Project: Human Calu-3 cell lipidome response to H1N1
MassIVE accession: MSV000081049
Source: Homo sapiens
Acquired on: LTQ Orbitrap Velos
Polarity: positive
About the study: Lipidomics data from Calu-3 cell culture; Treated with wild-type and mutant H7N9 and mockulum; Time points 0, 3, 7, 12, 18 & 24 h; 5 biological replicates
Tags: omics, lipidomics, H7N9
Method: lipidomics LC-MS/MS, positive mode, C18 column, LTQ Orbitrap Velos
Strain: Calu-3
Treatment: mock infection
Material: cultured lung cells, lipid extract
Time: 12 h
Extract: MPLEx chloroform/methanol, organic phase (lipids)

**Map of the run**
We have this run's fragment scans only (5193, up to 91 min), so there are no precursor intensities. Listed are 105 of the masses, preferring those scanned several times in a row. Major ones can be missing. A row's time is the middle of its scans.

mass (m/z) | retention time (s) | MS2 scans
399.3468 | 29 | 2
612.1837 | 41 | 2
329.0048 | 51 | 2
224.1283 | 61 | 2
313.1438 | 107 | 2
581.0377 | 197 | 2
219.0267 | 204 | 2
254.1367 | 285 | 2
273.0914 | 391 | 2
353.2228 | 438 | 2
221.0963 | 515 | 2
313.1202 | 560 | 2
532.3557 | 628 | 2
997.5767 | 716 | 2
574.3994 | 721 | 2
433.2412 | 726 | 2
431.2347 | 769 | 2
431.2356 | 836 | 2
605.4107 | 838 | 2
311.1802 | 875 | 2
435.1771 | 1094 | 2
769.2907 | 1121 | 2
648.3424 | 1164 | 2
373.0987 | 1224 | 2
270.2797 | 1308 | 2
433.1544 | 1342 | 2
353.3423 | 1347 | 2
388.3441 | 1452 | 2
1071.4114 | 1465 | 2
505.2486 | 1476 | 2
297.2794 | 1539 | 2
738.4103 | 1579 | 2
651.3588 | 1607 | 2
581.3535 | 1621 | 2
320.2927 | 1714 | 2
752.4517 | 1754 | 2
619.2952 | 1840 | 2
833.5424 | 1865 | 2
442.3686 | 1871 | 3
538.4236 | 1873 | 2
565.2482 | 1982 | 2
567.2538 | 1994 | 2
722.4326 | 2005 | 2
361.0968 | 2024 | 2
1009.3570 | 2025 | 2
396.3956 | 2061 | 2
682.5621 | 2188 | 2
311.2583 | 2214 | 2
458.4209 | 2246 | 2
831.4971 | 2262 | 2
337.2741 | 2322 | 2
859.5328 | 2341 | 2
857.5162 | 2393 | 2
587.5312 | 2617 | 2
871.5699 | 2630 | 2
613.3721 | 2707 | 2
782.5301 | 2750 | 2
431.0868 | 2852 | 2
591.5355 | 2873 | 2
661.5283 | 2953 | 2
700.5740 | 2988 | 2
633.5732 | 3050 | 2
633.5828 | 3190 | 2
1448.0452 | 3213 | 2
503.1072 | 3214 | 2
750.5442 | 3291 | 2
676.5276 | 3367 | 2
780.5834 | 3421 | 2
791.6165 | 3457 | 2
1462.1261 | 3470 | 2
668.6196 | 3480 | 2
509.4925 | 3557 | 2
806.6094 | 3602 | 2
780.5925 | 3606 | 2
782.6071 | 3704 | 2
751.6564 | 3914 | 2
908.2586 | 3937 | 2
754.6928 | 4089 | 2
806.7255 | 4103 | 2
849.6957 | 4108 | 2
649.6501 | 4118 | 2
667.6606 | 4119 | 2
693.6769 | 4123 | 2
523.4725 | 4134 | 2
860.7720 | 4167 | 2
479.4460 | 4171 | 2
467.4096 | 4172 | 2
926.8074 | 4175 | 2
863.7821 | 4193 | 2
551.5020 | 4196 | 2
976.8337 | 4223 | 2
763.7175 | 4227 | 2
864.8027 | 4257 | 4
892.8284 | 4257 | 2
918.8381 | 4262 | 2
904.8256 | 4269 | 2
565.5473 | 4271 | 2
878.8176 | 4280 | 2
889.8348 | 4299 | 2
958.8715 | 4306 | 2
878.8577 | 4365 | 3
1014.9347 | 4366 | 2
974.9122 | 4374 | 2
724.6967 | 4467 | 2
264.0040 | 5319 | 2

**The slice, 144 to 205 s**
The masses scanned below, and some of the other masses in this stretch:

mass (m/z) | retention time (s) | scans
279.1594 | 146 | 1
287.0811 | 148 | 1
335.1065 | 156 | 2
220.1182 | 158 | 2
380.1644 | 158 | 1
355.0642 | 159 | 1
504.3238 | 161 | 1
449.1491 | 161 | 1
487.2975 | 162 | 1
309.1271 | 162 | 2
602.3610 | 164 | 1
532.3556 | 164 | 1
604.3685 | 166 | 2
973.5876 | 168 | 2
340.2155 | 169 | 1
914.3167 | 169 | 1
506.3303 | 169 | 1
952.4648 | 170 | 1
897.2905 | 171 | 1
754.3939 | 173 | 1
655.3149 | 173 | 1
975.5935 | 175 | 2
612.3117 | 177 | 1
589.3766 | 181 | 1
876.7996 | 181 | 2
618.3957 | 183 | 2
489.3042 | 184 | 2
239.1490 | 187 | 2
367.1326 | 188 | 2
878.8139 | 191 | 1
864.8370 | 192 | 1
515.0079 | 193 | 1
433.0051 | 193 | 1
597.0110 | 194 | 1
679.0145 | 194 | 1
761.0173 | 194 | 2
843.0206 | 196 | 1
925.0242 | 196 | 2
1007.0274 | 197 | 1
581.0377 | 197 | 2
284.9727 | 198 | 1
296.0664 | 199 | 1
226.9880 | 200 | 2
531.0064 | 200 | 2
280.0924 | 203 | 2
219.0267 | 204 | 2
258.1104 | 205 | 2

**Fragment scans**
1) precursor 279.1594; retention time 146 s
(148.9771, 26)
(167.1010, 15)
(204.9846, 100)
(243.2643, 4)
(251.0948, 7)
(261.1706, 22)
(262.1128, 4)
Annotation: Best ion formula, uncertain: C16H23O4+. This scan alone may not settle the call. Some main peaks are unassigned, so the spectrum may be mixed.

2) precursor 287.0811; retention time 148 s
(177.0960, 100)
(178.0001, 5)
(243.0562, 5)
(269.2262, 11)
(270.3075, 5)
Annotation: Ranked ion formulas (unconfirmed): C9H21O6P2+, score 0.09. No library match.

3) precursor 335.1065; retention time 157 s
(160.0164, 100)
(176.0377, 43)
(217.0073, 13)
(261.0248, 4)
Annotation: [M+H]+ of C16H18N2O4S; probably Penicillin G, CC1(C)SC2C(NC(=O)Cc3ccccc3)C(=O)N2C1C(=O)O or a near isomer. (p = 0.86) Class: Peptidomimetics. This scan alone may not settle the call.

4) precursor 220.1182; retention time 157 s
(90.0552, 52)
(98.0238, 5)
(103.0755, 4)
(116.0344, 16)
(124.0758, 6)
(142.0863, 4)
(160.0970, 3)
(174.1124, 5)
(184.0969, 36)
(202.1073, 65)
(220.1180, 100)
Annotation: [M+H]+, C9H17NO5, CC(C)(CO)C(O)C(=O)NCCC(=O)O, pantothenic acid [level 2]

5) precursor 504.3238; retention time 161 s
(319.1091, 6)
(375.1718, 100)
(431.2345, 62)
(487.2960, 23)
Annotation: Losses from the precursor: NH3 to 487.2960. Best ion formula, uncertain: C29H47NO4P+. (p = 0.59).
Candidates for C29H43O4P [M+NH4]+, with the chance of each:
- CC(C)(C)c1cc2c(c(C(C)(C)C)c1)OP(=O)(O)Oc1c(cc(C(C)(C)C)cc1C(C)(C)C)C2 (0.29)
- not listed (0.71)

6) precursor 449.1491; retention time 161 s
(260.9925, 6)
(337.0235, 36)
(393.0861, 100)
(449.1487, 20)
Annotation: Losses from the precursor: C4H8 to 393.0861. Best ion formula, uncertain: C19H31O8P2+. This scan alone may not settle the call. (p = 0.71).
Candidates for C19H30O8P2 [M+H]+, with the chance of each:
- CC(C)(C)c1ccc(OP2(=O)OCC3(COP(=O)(O)OC3)CO2)c(C(C)(C)C)c1 (0.32)
- not listed (0.68)

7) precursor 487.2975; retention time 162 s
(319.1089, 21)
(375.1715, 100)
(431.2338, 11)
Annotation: Likely formula C29H43O4P ([M+H]+, ion C29H44O4P+). (p = 0.94). Class: Organic phosphoric acids and derivatives.
Candidates for C29H43O4P [M+H]+, with the chance of each:
- CC(C)(C)c1cc2c(c(C(C)(C)C)c1)OP(=O)(O)Oc1c(cc(C(C)(C)C)cc1C(C)(C)C)C2 (0.33)
- CC(C)(C)c1ccc2c(C(C)(C)C)c1Cc1c(C(C)(C)C)ccc(c1C(C)(C)C)OP(=O)(O)O2 (0.04)
- COP1(=O)Oc2c(cc(C(C)(C)C)cc2C(C)(C)C)-c2cc(C(C)(C)C)cc(C(C)(C)C)c2O1 (0.04)
- CC(C)(C)c1cc2c(c(C(C)(C)C)c1)Cc1c(cc(C(C)(C)C)cc1C(C)(C)C)OP(=O)(O)O2 (0.04)
- not listed (0.55)

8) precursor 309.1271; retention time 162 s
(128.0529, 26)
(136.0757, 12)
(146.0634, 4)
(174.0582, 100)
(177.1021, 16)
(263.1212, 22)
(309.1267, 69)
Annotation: Losses from the precursor: CH2O2 to 263.1212. [M+H]+ of C15H20N2O3S, probably benzylpenilloic acid, CC1(C)SC(CNC(=O)Cc2ccccc2)NC1C(=O)O. (p = 0.78). Class: Carboxylic acids and derivatives.
Candidates for C15H20N2O3S [M+H]+, with the chance of each:
- benzylpenilloic acid, CC1(C)SC(CNC(=O)Cc2ccccc2)NC1C(=O)O (0.78)
- not listed (0.22)

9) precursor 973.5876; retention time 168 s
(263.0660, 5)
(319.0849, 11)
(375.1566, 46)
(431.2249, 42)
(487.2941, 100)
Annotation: Best ion formula, uncertain: C58H87O8P2+. This scan alone may not settle the call. (p = 0.82)

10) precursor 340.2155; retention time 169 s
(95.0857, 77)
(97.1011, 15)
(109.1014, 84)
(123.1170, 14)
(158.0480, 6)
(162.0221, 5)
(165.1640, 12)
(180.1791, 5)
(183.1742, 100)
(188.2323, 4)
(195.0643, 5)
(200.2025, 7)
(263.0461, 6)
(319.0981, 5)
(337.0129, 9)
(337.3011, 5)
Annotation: By mass alone: 165.1640 C12H21+, 123.1170 C9H15+, 109.1014 C8H13+, 97.1011 C7H13+, 95.0857 C7H11+. Ranked ion formulas (unconfirmed): C15H34NO5S+, score 0.25; C17H31N3O2P+, score 0.13; C18H31ClN3O+, score 0.08. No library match.

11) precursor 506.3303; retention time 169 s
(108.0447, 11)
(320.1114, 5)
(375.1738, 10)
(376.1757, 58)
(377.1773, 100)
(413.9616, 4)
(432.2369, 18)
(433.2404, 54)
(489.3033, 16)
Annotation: Losses from the precursor: NH3 to 489.3033. By mass alone: 108.0447 C6H6NO+. No confident formula. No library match.

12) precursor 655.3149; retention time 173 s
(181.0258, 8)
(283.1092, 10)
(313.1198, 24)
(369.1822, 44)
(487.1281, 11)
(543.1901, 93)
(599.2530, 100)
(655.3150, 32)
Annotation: Losses from the precursor: C4H8 to 599.2530. Ranked ion formulas (unconfirmed): C40H44N2NaO5+, score 0.51. The first would be C40H44N2O5 as [M+Na]+. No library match.

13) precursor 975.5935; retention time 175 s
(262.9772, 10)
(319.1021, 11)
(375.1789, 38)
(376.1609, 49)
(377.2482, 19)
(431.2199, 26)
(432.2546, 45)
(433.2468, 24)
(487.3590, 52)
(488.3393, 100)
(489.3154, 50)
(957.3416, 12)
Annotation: Best ion formula, uncertain: C58H87O8P2+. The selected precursor is its M+2 isotope peak. (p = 0.58)

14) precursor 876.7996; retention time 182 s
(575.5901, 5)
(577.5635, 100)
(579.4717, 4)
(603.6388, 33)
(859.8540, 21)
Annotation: Composition C55H106NO6+; not identified further. This scan alone may not settle the call.

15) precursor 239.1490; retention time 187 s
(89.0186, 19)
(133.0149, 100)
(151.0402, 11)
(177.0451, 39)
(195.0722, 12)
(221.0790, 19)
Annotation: Composition C10H23O6+; not identified further. This scan alone may not settle the call. Some main peaks are unassigned, so the spectrum may be mixed.

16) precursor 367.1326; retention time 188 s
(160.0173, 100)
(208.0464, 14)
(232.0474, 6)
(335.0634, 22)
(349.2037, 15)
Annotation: Tentatively COC(=O)C(NC(=O)Cc1ccccc1)C1NC(C(=O)O)C(C)(C)S1 (C17H22N2O5S, [M+H]+). This scan alone may not settle the call. (p = 0.67).
Candidates for C17H22N2O5S [M+H]+, with the chance of each:
- COC(=O)C(NC(=O)Cc1ccccc1)C1NC(C(=O)O)C(C)(C)S1 (0.67)
- not listed (0.33)

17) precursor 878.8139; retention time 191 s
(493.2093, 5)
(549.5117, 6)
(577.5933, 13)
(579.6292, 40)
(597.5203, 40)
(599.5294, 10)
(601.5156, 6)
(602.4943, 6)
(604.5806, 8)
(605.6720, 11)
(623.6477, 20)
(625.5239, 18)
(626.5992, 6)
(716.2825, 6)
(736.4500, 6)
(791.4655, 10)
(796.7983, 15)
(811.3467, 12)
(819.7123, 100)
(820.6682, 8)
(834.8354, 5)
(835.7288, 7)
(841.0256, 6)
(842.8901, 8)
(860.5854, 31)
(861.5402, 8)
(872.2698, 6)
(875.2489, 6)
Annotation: Best ion formula, uncertain: C55H108NO6+. This scan alone may not settle the call.

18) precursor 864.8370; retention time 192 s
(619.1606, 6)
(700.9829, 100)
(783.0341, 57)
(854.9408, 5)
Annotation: Best ion formula, uncertain: C55H110NO5+. This scan alone may not settle the call. Some main peaks are unassigned, so the spectrum may be mixed.

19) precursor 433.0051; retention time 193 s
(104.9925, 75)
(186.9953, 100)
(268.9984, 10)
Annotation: Likely salt cluster ion: C10H15O10Na6+. (p = 0.87)

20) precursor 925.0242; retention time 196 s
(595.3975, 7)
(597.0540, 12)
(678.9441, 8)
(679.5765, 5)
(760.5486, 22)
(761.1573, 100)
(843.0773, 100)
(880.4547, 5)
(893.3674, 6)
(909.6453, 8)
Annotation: Likely salt cluster ion: C22H33O22Na12+. This scan alone may not settle the call. (p = 0.84)

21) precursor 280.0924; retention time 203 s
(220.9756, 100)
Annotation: Composition C8H20NNaO6P+; not identified further. This scan alone may not settle the call. Some main peaks are unassigned, so the spectrum may be mixed.

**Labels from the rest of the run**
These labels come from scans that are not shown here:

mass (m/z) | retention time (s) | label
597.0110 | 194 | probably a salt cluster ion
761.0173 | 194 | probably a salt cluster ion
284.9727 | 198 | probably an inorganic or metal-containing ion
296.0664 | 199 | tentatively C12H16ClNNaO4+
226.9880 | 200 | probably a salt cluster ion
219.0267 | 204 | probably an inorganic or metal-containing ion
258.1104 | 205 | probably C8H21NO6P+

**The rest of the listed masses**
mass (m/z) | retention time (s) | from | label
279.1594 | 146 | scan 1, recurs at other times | tentatively C16H23O4+ (the spectrum may be mixed) (perhaps background, or a peak's tail)
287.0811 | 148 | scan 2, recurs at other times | unassigned (perhaps background, or a peak's tail)
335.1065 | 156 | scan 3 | likely Penicillin G or an isomer, C16H18N2O4S [M+H]+
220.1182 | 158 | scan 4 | putatively pantothenic acid, C9H17NO5 [M+H]+
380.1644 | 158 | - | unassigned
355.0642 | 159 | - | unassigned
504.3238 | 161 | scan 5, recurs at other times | tentatively C29H47NO4P+ (perhaps background, or a peak's tail)
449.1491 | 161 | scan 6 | tentatively C19H31O8P2+
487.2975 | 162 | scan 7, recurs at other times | probably C29H43O4P [M+H]+ (perhaps background, or a peak's tail)
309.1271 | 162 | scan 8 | likely benzylpenilloic acid, C15H20N2O3S [M+H]+
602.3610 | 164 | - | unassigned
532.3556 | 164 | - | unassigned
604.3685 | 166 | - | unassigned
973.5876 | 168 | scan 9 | tentatively C58H87O8P2+
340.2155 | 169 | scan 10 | unassigned
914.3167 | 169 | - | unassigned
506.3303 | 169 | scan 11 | unassigned
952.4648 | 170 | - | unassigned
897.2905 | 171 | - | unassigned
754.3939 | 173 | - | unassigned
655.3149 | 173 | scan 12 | unassigned
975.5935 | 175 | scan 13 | perhaps an isotope peak of C58H87O8P2+
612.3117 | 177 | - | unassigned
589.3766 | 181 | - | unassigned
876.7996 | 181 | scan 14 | probably C55H106NO6+
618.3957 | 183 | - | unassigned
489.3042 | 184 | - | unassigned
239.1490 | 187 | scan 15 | probably C10H23O6+ (the spectrum may be mixed)
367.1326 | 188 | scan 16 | tentatively COC(=O)C(NC(=O)Cc1ccccc1)C1NC(C(=O)O)C(C)(C)S1, C17H22N2O5S [M+H]+
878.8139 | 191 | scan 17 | tentatively C55H108NO6+
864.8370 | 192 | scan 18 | tentatively C55H110NO5+ (the spectrum may be mixed)
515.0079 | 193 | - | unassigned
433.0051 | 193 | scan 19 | probably a salt cluster ion
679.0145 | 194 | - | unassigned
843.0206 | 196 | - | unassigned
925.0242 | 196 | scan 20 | probably a salt cluster ion
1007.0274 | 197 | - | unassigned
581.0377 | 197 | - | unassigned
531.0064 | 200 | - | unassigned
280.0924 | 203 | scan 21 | probably C8H20NNaO6P+ (the spectrum may be mixed)